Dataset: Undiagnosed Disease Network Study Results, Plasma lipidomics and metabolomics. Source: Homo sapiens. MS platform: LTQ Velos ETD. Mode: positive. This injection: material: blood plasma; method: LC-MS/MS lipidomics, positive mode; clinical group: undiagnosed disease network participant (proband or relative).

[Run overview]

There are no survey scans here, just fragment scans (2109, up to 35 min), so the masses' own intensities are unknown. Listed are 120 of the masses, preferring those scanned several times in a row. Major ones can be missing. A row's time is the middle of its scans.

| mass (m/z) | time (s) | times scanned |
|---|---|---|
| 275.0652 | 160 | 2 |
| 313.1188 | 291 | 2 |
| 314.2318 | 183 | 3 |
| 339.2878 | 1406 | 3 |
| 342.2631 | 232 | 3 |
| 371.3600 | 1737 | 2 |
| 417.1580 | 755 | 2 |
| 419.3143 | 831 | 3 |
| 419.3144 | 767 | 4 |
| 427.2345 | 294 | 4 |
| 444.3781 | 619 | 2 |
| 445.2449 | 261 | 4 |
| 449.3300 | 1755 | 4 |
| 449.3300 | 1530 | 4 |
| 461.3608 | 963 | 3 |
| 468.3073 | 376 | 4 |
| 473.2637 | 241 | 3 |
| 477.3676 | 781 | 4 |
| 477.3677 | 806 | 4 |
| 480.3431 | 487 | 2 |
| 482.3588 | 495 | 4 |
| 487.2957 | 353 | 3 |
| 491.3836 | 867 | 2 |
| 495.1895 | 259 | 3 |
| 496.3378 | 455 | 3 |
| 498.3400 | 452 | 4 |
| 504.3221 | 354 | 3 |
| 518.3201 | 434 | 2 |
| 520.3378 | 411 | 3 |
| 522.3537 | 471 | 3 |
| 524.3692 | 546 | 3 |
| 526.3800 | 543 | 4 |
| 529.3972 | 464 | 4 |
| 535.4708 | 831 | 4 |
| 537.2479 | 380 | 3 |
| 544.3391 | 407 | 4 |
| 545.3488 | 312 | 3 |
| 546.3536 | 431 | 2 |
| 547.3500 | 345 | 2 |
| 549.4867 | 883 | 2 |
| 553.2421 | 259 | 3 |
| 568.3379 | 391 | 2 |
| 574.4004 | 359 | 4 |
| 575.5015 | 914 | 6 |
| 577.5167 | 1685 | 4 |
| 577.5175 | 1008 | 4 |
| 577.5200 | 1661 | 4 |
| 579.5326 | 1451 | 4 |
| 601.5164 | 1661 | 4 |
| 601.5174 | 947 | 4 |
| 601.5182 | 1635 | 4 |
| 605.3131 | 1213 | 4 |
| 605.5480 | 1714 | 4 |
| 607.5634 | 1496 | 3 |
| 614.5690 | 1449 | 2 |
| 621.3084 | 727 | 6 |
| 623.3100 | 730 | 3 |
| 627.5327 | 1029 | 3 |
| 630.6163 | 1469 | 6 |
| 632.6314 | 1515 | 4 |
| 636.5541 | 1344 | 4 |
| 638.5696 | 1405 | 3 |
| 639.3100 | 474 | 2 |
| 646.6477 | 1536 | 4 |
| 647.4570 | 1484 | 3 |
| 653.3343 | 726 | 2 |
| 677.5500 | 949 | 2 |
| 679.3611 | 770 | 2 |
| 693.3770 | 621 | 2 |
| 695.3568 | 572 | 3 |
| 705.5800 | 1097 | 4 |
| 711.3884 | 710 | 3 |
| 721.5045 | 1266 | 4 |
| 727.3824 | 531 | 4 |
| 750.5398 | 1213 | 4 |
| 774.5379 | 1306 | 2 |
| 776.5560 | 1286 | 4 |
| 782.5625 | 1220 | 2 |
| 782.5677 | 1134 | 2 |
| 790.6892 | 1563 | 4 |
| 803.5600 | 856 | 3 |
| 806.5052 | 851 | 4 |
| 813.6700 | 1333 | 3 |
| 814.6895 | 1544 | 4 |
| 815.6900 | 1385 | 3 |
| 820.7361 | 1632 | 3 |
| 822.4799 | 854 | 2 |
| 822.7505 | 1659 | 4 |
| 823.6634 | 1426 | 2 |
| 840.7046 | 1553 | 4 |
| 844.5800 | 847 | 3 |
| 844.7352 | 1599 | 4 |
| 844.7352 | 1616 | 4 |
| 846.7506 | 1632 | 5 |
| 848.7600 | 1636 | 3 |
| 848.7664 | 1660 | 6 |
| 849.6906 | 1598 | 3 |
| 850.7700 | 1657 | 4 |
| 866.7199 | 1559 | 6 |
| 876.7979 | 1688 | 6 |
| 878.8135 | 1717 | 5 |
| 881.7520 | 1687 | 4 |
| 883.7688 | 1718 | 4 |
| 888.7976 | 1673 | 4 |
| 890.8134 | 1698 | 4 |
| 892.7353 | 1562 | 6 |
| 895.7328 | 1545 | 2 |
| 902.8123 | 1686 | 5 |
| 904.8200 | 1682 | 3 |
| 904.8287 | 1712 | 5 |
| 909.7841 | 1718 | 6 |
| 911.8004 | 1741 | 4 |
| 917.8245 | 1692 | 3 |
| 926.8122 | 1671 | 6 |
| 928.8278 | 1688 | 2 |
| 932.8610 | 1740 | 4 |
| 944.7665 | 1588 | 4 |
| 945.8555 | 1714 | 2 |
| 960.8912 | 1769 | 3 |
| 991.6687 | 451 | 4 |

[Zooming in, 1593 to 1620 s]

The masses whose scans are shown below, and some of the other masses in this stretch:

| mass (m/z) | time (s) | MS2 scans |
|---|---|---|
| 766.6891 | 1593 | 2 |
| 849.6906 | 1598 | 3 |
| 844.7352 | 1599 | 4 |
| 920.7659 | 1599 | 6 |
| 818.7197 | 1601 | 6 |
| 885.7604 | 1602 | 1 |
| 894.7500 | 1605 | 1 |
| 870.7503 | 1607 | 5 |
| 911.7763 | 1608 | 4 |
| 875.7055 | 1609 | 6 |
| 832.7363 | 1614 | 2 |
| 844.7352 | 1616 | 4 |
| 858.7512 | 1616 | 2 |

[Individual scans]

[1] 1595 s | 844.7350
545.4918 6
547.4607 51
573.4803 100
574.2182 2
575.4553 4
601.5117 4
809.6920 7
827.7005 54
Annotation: The ion is C53H98NO6+.

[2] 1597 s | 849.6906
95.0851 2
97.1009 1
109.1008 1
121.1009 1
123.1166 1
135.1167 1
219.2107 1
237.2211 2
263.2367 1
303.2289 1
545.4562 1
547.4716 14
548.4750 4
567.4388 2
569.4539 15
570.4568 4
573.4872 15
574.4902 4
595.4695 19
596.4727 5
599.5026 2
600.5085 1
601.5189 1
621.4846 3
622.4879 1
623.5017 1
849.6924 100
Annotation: Best ion formula, uncertain: C53H94NaO6+.
Peaks:
- m/z 95.0851 C7H11+
- m/z 109.1008 C8H13+
- m/z 121.1009 C9H13+
- m/z 123.1166 C9H15+
- m/z 135.1167 C10H15+
- m/z 237.2211 C16H29O+
- m/z 263.2367 C18H31O+
- m/z 303.2289 C18H32NaO2+
- m/z 545.4562 C35H61O4+
- m/z 547.4716 C35H63O4+
- m/z 573.4872 C37H65O4+
- m/z 599.5026 C39H67O4+
- m/z 601.5189 C39H69O4+
- m/z 621.4846 C39H66NaO4+
- m/z 849.6924 precursor

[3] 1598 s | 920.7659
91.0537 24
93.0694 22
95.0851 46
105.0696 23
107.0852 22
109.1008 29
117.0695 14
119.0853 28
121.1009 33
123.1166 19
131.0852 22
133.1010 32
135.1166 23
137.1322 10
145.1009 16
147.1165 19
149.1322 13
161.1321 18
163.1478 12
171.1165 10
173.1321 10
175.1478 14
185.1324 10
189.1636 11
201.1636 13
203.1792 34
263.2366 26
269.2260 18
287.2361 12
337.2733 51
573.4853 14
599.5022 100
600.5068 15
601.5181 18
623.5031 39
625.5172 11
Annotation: Level 3: TG 56:8 | C59H98O6 | [M+NH4]+. Only the total of carbons and double bonds is known.
Peaks:
- m/z 91.0537 C7H7+
- m/z 93.0694 C7H9+
- m/z 95.0851 C7H11+
- m/z 105.0696 C8H9+
- m/z 107.0852 C8H11+
- m/z 109.1008 C8H13+
- m/z 117.0695 C9H9+
- m/z 119.0853 C9H11+
- m/z 121.1009 C9H13+
- m/z 123.1166 C9H15+
- m/z 131.0852 C10H11+
- m/z 133.1010 C10H13+
- m/z 135.1166 C10H15+
- m/z 137.1322 C10H17+
- m/z 145.1009 C11H13+
- m/z 147.1165 C11H15+
- m/z 149.1322 C11H17+
- m/z 161.1321 C12H17+
- m/z 163.1478 C12H19+
- m/z 171.1165 C13H15+
- m/z 173.1321 C13H17+
- m/z 175.1478 C13H19+
- m/z 185.1324 C14H17+
- m/z 189.1636 C14H21+
- m/z 201.1636 C15H21+
- m/z 203.1792 C15H23+
- m/z 263.2366 C18H31O+
- m/z 269.2260 C20H29+
- m/z 287.2361 C20H31O+
- m/z 337.2733 C21H37O3+
- m/z 573.4853 C37H65O4+
- m/z 599.5022 C39H67O4+
- m/z 601.5181 C39H69O4+
- m/z 623.5031 C41H67O4+
- m/z 625.5172 C41H69O4+

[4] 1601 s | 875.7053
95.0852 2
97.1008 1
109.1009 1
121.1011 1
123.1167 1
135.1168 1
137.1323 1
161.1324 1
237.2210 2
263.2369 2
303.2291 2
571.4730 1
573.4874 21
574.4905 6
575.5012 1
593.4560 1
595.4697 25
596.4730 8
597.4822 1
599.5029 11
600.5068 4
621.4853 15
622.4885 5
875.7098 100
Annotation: Best ion formula, uncertain: C55H96NaO6+.
Peaks:
- m/z 95.0852 C7H11+
- m/z 109.1009 C8H13+
- m/z 121.1011 C9H13+
- m/z 123.1167 C9H15+
- m/z 135.1168 C10H15+
- m/z 237.2210 C16H29O+
- m/z 263.2369 C18H31O+
- m/z 303.2291 C18H32NaO2+
- m/z 573.4874 C37H65O4+
- m/z 599.5029 C39H67O4+
- m/z 875.7098 precursor

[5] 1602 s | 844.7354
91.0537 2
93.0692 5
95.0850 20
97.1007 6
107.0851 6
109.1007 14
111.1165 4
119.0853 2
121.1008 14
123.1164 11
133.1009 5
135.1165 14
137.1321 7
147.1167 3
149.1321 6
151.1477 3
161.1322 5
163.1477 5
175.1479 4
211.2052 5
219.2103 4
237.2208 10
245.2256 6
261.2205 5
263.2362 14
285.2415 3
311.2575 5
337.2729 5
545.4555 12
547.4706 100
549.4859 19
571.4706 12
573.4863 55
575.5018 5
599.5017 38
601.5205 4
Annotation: [M+NH4]+ of TG 50:4, C53H94O6 (rule-based lipid annotation).
Peaks:
- m/z 93.0692 C7H9+
- m/z 95.0850 C7H11+
- m/z 97.1007 C7H13+
- m/z 107.0851 C8H11+
- m/z 109.1007 C8H13+
- m/z 121.1008 C9H13+
- m/z 123.1164 C9H15+
- m/z 133.1009 C10H13+
- m/z 135.1165 C10H15+
- m/z 137.1321 C10H17+
- m/z 149.1321 C11H17+
- m/z 161.1322 C12H17+
- m/z 163.1477 C12H19+
- m/z 211.2052 C14H27O+
- m/z 219.2103 C16H27+
- m/z 237.2208 C16H29O+
- m/z 245.2256 C18H29+
- m/z 261.2205 C18H29O+
- m/z 263.2362 C18H31O+
- m/z 311.2575 C19H35O3+
- m/z 337.2729 C21H37O3+
- m/z 545.4555 C35H61O4+
- m/z 547.4706 C35H63O4+
- m/z 549.4859 C35H65O4+
- m/z 571.4706 C37H63O4+
- m/z 573.4863 C37H65O4+
- m/z 575.5018 C37H67O4+
- m/z 599.5017 C39H67O4+

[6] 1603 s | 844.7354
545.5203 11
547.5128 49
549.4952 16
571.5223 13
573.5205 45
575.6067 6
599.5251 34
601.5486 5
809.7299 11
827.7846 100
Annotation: Best ion formula, uncertain: C53H98NO6+.

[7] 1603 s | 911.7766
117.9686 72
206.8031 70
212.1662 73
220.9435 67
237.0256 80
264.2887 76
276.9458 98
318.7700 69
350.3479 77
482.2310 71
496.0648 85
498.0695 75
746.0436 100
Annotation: Best ion formula, uncertain: C57H103N2O6+. Another ion of the same compound would help confirm this.

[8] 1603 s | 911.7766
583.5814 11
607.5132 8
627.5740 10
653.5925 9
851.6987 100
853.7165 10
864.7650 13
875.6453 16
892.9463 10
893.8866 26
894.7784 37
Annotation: Best ion formula, uncertain: C57H103N2O6+. Another ion of the same compound would help confirm this.
Peaks:
- m/z 583.5814 C41H75O+
- m/z 851.6987 C54H93NO6+•
- m/z 864.7650 C56H100N2O4+•
- m/z 894.7784 C57H102N2O5+•

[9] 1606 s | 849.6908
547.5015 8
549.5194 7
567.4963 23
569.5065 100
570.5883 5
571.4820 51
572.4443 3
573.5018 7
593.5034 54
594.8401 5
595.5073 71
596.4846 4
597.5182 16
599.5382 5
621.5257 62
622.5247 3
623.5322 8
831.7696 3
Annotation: Elutes with scan 5, and together they fit one molecule, C53H94O6, as [M+NH4]+ there and [M+Na]+ here. That would make the ion C53H94NaO6+.
Peaks:
- m/z 549.5194 C34H70NaO3+
- m/z 571.4820 C39H64NaO+
- m/z 595.5073 C40H67O3+
- m/z 597.5182 C38H70NaO3+

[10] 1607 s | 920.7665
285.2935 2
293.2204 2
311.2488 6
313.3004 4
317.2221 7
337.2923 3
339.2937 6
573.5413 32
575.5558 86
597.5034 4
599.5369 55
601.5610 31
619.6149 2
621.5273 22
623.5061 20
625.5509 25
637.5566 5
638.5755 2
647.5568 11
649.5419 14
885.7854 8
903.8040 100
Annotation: Best ion formula, uncertain: C59H102NO6+.

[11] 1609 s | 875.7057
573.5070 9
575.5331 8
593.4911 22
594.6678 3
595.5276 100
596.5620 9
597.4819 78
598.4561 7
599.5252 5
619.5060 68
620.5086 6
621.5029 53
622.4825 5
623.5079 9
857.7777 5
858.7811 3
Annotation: C55H96NaO6+; most likely C55H96O6 as [M+Na]+. No structure assigned. Class: Glycerolipids. A better scan would help confirm this.
Peaks:
- m/z 573.5070 C34H69O6+
- m/z 597.4819 C37H66NaO4+
- m/z 599.5252 C36H71O6+
- m/z 621.5029 C36H70NaO6+

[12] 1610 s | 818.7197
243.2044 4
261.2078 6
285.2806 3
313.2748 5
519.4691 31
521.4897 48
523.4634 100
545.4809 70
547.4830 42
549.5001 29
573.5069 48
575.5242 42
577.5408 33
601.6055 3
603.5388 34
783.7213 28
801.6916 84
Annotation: The ion is C51H96NO6+.
Peaks:
- m/z 521.4897 C34H65O3+
- m/z 545.4809 C35H63NO3+•
- m/z 573.5069 C34H69O6+
- m/z 575.5242 C34H71O6+
- m/z 801.6916 C51H93O6+ (loss of NH3)

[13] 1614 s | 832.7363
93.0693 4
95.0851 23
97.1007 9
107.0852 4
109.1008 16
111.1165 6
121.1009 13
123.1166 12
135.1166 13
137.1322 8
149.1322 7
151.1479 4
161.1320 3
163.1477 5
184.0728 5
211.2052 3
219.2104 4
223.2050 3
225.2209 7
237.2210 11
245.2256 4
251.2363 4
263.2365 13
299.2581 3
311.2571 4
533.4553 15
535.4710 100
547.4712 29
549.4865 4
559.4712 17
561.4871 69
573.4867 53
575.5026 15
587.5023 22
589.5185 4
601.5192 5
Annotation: [M+NH4]+ of TG 49:3, C52H94O6 (rule-based lipid annotation). Only the total of carbons and double bonds is known.
Peaks:
- m/z 95.0851 C7H11+
- m/z 97.1007 C7H13+
- m/z 107.0852 C8H11+
- m/z 109.1008 C8H13+
- m/z 111.1165 C8H15+
- m/z 121.1009 C9H13+
- m/z 123.1166 C9H15+
- m/z 135.1166 C10H15+
- m/z 137.1322 C10H17+
- m/z 149.1322 C11H17+
- m/z 163.1477 C12H19+
- m/z 219.2104 C16H27+
- m/z 225.2209 C15H29O+
- m/z 237.2210 C16H29O+
- m/z 245.2256 C18H29+
- m/z 251.2363 C17H31O+
- m/z 263.2365 C18H31O+
- m/z 533.4553 C34H61O4+
- m/z 535.4710 C34H63O4+
- m/z 547.4712 C35H63O4+
- m/z 549.4865 C35H65O4+
- m/z 559.4712 C36H63O4+
- m/z 561.4871 C36H65O4+
- m/z 573.4867 C37H65O4+
- m/z 575.5026 C37H67O4+
- m/z 587.5023 C38H67O4+
- m/z 601.5192 C39H69O4+

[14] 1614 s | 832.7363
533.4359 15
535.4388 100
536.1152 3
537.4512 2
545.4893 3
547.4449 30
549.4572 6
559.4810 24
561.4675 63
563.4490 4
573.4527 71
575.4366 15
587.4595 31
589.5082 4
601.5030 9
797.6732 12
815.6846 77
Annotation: Best ion formula, uncertain: C52H98NO6+. Some main peaks are unassigned, so the spectrum may be mixed.

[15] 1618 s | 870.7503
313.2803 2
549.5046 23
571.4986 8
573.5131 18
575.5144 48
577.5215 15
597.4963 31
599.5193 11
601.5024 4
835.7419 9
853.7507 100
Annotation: Comes out with scan 11, and together they fit one molecule, C55H96O6, as [M+Na]+ there and [M+NH4]+ here. The ion is then C55H100NO6+.
Peaks:
- m/z 853.7507 C55H99NO5+•

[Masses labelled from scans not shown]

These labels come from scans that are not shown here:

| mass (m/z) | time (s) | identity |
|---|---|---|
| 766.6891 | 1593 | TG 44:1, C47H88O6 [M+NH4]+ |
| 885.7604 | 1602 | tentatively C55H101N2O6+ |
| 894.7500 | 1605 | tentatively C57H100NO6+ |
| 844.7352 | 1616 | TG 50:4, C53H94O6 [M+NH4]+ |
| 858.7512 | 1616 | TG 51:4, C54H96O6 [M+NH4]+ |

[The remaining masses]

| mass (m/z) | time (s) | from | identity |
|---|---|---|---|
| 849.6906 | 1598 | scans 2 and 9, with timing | probably [M+Na]+ of the molecule that gives 844.7352 (TG 50:4) |
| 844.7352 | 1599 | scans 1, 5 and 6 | TG 50:4, C53H94O6 [M+NH4]+ |
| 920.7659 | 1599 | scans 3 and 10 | TG 56:8, C59H98O6 [M+NH4]+ |
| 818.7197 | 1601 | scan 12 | C51H96NO6+ |
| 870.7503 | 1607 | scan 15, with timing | probably [M+NH4]+ of the molecule that gives 875.7055 (C55H96O6) |
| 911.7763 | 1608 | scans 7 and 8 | tentatively C57H103N2O6+ |
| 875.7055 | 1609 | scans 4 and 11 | probably C55H96O6 [M+Na]+ |
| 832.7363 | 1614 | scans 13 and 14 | TG 49:3, C52H94O6 [M+NH4]+ |

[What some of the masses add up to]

- At 1599 s, 2 masses probably come from one molecule, TG 50:4 (C53H94O6): 844.7352 [M+NH4]+ and 849.6906 [M+Na]+.
- At 1609 s, 2 masses probably come from one molecule, C55H96O6: 875.7055 [M+Na]+ and 870.7503 [M+NH4]+.